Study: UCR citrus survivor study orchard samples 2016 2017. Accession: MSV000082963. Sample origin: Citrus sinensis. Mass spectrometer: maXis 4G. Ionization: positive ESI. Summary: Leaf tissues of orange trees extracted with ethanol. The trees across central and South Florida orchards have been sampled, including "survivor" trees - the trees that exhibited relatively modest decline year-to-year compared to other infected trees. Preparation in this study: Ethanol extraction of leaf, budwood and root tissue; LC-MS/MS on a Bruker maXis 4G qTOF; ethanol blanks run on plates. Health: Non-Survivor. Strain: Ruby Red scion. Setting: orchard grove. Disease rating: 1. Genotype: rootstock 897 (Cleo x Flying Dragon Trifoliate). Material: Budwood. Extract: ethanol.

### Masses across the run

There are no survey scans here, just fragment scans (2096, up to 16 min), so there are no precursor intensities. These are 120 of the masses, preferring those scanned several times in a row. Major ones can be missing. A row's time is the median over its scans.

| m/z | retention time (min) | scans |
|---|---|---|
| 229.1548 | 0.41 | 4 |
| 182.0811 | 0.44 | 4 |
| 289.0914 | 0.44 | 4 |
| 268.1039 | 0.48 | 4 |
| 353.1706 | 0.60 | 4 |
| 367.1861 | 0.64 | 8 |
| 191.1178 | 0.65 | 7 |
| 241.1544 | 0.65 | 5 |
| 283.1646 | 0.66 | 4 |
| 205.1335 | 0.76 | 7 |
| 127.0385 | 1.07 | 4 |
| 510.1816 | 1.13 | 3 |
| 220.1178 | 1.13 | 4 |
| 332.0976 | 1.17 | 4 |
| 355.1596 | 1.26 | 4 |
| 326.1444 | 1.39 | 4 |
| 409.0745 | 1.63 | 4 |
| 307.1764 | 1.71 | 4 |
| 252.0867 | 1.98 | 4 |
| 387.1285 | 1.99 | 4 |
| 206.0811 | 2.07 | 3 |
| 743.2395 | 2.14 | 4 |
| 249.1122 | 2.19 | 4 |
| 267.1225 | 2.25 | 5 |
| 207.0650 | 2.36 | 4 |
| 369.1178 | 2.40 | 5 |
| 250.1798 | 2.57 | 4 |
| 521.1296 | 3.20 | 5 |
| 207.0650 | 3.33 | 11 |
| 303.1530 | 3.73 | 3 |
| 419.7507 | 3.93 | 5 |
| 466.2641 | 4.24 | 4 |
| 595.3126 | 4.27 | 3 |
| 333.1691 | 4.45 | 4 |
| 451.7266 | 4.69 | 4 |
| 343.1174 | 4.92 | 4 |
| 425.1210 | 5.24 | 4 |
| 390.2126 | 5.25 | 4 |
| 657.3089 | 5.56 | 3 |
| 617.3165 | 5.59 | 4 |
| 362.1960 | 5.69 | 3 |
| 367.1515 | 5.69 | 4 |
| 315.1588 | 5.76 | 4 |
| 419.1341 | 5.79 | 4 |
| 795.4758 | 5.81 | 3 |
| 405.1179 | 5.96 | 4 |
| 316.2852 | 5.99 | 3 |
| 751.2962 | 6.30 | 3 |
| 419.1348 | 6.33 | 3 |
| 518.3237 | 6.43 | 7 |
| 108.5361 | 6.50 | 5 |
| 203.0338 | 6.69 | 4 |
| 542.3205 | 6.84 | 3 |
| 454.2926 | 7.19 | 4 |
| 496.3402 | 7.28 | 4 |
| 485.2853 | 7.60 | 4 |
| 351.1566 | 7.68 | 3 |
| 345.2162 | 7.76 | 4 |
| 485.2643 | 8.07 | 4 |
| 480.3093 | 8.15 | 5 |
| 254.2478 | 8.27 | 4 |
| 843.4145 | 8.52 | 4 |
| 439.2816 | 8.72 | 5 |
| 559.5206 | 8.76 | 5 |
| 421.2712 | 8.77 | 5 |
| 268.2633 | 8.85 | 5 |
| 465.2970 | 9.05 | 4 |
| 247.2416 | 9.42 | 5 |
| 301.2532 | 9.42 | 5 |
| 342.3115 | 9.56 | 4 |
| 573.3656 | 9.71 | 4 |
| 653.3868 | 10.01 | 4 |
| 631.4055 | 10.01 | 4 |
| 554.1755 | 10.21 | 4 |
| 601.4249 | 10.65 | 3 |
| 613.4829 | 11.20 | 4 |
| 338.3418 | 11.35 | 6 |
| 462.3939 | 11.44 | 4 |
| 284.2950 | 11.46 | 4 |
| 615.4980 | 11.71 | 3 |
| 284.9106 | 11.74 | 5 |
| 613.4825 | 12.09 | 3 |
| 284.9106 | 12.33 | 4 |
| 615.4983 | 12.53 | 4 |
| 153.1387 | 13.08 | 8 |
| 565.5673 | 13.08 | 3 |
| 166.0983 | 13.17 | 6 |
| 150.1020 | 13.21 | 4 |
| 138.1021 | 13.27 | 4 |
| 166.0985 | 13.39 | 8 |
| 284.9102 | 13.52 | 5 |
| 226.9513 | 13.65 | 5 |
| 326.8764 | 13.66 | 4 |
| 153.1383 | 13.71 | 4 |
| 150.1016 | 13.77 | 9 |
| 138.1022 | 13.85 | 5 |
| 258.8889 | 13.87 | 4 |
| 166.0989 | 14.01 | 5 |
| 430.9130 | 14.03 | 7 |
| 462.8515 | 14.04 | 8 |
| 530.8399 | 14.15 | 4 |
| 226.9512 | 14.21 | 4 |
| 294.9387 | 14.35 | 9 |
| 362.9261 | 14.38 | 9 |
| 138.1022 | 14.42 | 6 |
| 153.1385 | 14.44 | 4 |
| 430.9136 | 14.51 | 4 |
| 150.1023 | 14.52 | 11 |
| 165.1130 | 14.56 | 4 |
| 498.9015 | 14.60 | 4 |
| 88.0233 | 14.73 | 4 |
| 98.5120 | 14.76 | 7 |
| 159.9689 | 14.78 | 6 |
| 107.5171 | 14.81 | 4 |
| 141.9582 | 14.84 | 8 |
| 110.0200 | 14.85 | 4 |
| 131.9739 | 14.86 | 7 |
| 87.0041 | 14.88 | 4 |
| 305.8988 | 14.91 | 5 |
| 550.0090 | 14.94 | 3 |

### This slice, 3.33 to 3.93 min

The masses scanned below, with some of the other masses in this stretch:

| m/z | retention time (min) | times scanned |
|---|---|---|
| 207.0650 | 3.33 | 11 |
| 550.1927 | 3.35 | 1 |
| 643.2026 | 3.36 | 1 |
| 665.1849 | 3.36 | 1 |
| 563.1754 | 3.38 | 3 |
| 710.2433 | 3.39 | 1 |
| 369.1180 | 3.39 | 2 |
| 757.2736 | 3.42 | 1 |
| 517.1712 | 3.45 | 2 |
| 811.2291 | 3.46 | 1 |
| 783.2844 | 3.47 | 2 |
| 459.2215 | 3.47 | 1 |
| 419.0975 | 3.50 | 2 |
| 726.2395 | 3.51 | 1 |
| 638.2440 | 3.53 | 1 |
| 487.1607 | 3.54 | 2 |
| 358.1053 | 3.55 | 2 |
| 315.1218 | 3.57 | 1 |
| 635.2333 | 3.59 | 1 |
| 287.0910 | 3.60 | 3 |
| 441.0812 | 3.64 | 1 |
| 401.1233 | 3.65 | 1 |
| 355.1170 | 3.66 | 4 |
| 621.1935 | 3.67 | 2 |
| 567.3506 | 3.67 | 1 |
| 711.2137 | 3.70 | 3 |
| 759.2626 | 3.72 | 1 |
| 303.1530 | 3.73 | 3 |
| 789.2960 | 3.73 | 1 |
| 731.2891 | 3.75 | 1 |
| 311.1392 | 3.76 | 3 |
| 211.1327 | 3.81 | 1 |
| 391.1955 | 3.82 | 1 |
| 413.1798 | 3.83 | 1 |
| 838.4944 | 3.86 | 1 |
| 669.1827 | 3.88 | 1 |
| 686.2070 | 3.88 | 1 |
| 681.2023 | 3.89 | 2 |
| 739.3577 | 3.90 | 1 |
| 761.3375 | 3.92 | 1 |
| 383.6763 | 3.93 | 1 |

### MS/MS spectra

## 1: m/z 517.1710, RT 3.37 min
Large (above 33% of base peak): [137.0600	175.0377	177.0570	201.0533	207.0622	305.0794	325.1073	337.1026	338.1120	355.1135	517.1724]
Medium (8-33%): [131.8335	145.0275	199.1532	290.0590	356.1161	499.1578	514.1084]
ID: Ion formula probably C26H29O11+.

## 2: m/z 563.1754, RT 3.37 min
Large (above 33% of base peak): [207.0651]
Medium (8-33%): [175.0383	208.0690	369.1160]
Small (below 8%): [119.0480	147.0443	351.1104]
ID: Ion C27H31O13+, likely [M+H]+ of C27H30O13; structure open.
Peak assignments: 147.0443 C9H7O2+; 175.0383 C10H7O3+; 207.0651 C11H11O4+

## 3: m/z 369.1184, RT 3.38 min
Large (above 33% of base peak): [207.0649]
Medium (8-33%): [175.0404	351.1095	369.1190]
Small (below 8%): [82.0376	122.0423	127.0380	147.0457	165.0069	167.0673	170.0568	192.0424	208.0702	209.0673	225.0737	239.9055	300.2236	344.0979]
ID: Ion formula probably C17H21O9+. A better scan would help confirm this.
Peak assignments: 127.0380 C6H7O3+; 207.0649 C11H11O4+; 369.1190 C17H21O9+ precursor

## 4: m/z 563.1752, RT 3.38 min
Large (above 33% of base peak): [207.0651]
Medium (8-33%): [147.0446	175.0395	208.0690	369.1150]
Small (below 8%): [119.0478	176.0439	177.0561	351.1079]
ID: Ion C27H31O13+, likely [M+H]+ of C27H30O13; structure open.
Peak assignments: 147.0446 C9H7O2+; 175.0395 C10H7O3+; 207.0651 C11H11O4+; 351.1079 C17H19O8+

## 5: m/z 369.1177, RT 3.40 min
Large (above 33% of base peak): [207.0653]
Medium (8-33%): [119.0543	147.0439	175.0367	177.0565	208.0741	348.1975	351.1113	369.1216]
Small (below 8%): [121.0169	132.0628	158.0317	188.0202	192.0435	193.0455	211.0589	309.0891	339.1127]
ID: Ion C17H21O9+, likely [M+H]+ of C17H20O9; structure open.
Peak assignments: 147.0439 C9H7O2+; 207.0653 C11H11O4+; 211.0589 C10H11O5+; 369.1216 C17H21O9+ precursor

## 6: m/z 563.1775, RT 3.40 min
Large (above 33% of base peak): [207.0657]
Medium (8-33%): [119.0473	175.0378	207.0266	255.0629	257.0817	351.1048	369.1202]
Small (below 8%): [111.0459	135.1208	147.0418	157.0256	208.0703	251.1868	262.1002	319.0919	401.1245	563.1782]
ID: Ion C27H31O13+, likely [M+H]+ of C27H30O13; structure open. A better scan would help confirm this.
Peak assignments: 207.0657 C11H11O4+; 563.1782 C27H31O13+ precursor

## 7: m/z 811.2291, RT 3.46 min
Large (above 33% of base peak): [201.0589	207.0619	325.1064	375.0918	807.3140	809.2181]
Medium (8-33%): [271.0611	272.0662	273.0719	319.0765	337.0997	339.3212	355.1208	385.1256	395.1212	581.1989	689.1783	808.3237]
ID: Ion formula C36H43O21+; adduct and structure open. A better scan would help confirm this.

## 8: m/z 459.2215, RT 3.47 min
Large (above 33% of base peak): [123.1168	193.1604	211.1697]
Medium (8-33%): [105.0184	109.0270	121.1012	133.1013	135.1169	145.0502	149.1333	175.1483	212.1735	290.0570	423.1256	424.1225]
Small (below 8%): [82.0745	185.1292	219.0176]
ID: Ion C22H35O10+, likely [M+H]+ of C22H34O10; structure open.
Peak assignments: 105.0184 C3H5O4+; 121.1012 C9H13+; 123.1168 C9H15+; 133.1013 C10H13+; 135.1169 C10H15+; 145.0502 C6H9O4+; 175.1483 C13H19+; 211.1697 C13H23O2+
Possible structures for C22H34O10 [M+H]+ (probability): CC1=CC(=O)CC(C)(C)C1CCC(C)OC1OC(COC(=O)CC(=O)O)C(O)C(O)C1O 0.19; CC1=C(CCC(C)OC2OC(COC(=O)CC(=O)O)C(O)C(O)C2O)C(C)(C)CCC1=O (in silico) 0.03; something else 0.78

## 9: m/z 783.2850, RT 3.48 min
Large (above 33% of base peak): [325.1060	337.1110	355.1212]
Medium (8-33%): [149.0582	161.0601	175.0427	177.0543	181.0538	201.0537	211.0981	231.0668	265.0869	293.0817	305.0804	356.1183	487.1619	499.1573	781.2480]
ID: Ion formula probably C40H47O16+.

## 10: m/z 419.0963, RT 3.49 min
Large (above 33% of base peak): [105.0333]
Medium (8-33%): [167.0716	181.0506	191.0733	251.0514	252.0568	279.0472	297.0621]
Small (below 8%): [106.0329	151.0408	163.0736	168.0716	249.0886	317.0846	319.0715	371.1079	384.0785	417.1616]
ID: Ion formula probably C20H19O10+. A better scan would help confirm this.
Peak assignments: 105.0333 C7H5O+

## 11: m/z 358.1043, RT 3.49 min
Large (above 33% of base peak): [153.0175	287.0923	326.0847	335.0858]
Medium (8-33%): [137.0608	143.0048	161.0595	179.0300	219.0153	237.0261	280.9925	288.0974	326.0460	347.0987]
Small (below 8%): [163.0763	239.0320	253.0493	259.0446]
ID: Reads as metal adduct ion.

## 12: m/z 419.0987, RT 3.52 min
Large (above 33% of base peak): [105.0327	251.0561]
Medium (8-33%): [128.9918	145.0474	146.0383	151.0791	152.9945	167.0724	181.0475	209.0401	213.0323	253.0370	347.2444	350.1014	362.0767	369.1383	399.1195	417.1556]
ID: Ion formula probably C20H19O10+. A better scan would help confirm this.

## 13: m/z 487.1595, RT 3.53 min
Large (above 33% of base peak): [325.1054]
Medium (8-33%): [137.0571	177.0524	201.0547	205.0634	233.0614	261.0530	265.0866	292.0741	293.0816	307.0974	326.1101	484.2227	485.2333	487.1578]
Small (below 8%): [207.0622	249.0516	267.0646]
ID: Ion formula C25H27O10+; adduct and structure open.

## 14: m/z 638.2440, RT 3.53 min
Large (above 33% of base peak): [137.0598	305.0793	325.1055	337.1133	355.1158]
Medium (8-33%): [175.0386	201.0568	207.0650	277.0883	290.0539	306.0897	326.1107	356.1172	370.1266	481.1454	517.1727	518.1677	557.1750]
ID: Ion formula C30H40NO14+; adduct and structure open.

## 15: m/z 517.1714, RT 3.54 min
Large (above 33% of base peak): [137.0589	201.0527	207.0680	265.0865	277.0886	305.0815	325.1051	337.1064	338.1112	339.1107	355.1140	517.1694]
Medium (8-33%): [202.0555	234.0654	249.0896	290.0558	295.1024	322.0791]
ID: Ion formula probably C26H29O11+.

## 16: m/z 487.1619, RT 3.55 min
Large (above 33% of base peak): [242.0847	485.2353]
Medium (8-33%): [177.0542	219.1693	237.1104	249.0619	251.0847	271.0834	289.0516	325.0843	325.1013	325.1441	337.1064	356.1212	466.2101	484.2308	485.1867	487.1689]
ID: No annotation.

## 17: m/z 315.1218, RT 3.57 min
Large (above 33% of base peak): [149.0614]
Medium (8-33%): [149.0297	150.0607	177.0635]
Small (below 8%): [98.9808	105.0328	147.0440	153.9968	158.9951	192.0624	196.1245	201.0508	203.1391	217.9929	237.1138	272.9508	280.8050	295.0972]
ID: Ion formula probably C18H19O5+. A better scan would help confirm this. Some main peaks are unassigned, so the spectrum may be mixed.

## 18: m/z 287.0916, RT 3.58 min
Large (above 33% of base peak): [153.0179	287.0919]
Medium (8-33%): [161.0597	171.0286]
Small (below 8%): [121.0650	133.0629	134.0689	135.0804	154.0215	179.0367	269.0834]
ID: Level 2: isosakuranetin | C16H14O5 | [M+H]+ | c1cc(C2CC(=O)c3c(O)cc(O)cc3O2)ccc1OC Stereochemistry is not determined. Belongs to Flavonoids.
Peak assignments: 121.0650 C8H9O+; 135.0804 C9H11O+; 153.0179 C7H5O4+; 161.0597 C10H9O2+; 171.0286 C7H7O5+; 287.0919 C16H15O5+ precursor

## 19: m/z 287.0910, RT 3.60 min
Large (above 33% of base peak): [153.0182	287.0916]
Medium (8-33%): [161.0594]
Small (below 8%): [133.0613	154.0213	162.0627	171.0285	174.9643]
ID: Level 2: isosakuranetin | C16H14O5 | [M+H]+ | COc1ccc(C2CC(=O)c3c(O)cc(O)cc3O2)cc1. Compound class: Phenylpropanoids and polyketides > Flavonoids.
Peak assignments: 153.0182 C7H5O4+; 161.0594 C10H9O2+; 171.0285 C7H7O5+; 287.0916 C16H15O5+ precursor

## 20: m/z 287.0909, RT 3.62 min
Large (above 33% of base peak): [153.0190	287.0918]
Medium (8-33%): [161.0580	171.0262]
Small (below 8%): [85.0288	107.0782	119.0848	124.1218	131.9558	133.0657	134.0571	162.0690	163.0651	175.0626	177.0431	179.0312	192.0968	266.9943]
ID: Tentatively isosakuranetin, COc1ccc(C2CC(=O)c3c(O)cc(O)cc3O2)cc1 or a related isomer (C16H14O5, [M+H]+). A better scan would help confirm this.
Peak assignments: 119.0848 C9H11+; 153.0190 C7H5O4+; 287.0918 C16H15O5+ precursor
Possible structures for C16H14O5 [M+H]+ (probability): isosakuranetin, COc1ccc(C2CC(=O)c3c(O)cc(O)cc3O2)cc1 0.31; something else 0.69

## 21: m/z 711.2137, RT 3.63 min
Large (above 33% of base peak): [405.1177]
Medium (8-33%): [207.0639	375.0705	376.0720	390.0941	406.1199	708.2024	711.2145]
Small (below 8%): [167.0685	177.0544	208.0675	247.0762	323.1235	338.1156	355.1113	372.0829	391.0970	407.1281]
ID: Ion C32H39O18+, likely [M+H]+ of C32H38O18; structure open.
Peak assignments: 177.0544 C10H9O3+; 375.0705 C18H15O9+; 390.0941 C19H18O9+•; 405.1177 C20H21O9+; 711.2145 C32H39O18+ precursor

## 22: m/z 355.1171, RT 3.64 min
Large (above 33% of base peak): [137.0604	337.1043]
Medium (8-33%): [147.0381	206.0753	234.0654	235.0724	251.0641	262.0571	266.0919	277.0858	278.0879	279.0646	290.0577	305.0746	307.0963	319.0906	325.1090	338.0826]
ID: Ion C20H19O6+, likely [M+H]+ of C20H18O6; structure open.

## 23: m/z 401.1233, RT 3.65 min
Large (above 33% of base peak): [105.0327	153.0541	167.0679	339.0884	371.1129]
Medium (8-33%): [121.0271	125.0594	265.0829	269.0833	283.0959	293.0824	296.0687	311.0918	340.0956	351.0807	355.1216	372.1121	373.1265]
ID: Ion formula probably C21H21O8+.

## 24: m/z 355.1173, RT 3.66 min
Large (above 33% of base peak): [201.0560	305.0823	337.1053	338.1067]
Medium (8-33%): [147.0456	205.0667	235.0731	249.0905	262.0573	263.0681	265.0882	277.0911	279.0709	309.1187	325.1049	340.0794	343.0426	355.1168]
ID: Ion C20H19O6+, likely [M+H]+ of C20H18O6; structure open.

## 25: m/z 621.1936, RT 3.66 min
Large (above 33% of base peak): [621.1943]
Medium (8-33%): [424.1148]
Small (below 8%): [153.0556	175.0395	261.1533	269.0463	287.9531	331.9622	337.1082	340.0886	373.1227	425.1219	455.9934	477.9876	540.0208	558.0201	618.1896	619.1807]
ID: Ion formula probably C31H34NaO12+.

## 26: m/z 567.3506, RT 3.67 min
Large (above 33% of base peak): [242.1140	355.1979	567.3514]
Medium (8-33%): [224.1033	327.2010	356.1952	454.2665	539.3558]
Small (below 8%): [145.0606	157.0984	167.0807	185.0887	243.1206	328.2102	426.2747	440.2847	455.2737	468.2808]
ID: Ion C27H47N6O7+, likely [M+H]+ of C27H46N6O7; structure open. Class: Carboxylic acids and derivatives.
Peak assignments: 145.0606 C5H9N2O3+; 167.0807 C8H11N2O2+; 224.1033 C10H14N3O3+; 242.1140 C10H16N3O4+; 243.1206 C8H15N6O3+; 328.2102 C15H28N4O4+•; 355.1979 C16H27N4O5+; 426.2747 C25H36N3O3+; 454.2665 C21H36N5O6+; 455.2737 C23H39N2O7+; 468.2808 C22H38N5O6+ (loss of C5H9NO); 539.3558 C26H47N6O6+ (loss of CO); 567.3514 C27H47N6O7+ precursor
Possible structures for C27H46N6O7 [M+H]+ (probability): Cyclo(glycylleucylvalylleucylprolylseryl), CC(C)CC1N=C(O)C(C(C)C)N=C(O)C(CC(C)C)N=C(O)CN=C(O)C(CO)N=C(O)C2CCCN2C1=O 0.09; CCC(C)C1NC(=O)CNC(=O)C(CO)NC(=O)C2CCCN2C(=O)C(C(C)CC)NC(=O)C(C(C)C)NC1=O (in silico) 0.06; something else 0.85

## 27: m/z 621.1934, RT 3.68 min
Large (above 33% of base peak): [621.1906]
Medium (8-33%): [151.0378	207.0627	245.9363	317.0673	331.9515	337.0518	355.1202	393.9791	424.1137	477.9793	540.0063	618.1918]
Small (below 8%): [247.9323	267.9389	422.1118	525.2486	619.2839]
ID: Ion formula probably C31H34NaO12+. A better scan would help confirm this.

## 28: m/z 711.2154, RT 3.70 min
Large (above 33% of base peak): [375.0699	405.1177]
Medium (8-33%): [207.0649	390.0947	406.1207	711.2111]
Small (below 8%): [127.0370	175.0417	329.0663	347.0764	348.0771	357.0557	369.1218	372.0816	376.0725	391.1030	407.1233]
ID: Ion C32H39O18+, likely [M+H]+ of C32H38O18; structure open.
Peak assignments: 207.0649 C11H11O4+; 347.0764 C17H15O8+; 375.0699 C18H15O9+; 390.0947 C19H18O9+•; 405.1177 C20H21O9+; 711.2111 C32H39O18+ precursor

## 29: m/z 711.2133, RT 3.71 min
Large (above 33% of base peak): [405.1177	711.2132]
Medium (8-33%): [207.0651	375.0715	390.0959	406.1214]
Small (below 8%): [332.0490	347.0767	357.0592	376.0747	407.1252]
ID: Ion C32H39O18+, likely [M+H]+ of C32H38O18; structure open.
Peak assignments: 207.0651 C11H11O4+; 347.0767 C17H15O8+; 375.0715 C18H15O9+; 405.1177 C20H21O9+; 711.2132 C32H39O18+ precursor

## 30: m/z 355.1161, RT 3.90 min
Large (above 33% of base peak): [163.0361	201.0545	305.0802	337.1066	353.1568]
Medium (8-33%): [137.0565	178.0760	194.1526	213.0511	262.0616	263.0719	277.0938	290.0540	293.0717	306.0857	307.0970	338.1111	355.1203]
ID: Ion formula probably C20H19O6+. A better scan would help confirm this.

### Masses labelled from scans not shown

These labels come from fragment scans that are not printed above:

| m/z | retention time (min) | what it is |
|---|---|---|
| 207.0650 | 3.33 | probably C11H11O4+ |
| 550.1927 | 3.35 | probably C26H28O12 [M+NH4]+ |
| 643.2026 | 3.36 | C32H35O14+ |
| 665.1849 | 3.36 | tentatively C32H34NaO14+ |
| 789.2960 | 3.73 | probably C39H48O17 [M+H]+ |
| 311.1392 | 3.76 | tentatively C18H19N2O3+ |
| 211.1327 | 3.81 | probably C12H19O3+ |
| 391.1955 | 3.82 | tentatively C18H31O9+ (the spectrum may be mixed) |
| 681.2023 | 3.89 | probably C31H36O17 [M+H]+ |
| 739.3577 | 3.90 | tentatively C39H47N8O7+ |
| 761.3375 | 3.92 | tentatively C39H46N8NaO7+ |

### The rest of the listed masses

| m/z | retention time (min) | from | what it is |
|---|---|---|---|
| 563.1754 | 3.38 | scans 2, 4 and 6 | probably C27H30O13 [M+H]+ |
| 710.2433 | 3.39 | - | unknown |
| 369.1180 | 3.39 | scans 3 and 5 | probably C17H20O9 [M+H]+ |
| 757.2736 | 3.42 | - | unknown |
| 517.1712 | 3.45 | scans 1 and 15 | tentatively C26H29O11+ |
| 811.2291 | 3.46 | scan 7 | probably C36H43O21+ |
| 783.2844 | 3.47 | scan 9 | tentatively C40H47O16+ |
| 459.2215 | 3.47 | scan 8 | probably C22H34O10 [M+H]+ |
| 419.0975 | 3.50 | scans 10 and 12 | tentatively C20H19O10+ |
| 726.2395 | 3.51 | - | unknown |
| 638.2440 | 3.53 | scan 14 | probably C30H40NO14+ |
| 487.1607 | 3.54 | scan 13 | probably C25H27O10+ |
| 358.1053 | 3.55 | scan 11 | probably a metal adduct ion |
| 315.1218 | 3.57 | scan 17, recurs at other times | tentatively C18H19O5+ (the spectrum may be mixed) (perhaps background, or a peak's tail) |
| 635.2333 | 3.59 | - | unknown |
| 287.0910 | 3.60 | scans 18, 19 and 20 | putatively isosakuranetin, C16H14O5 [M+H]+ |
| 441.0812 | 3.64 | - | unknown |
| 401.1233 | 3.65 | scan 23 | tentatively C21H21O8+ |
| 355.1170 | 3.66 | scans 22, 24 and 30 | probably C20H18O6 [M+H]+ |
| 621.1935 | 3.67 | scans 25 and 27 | tentatively C31H34NaO12+ |
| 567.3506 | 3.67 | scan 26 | probably C27H46N6O7 [M+H]+ |
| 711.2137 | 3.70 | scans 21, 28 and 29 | probably C32H38O18 [M+H]+ |
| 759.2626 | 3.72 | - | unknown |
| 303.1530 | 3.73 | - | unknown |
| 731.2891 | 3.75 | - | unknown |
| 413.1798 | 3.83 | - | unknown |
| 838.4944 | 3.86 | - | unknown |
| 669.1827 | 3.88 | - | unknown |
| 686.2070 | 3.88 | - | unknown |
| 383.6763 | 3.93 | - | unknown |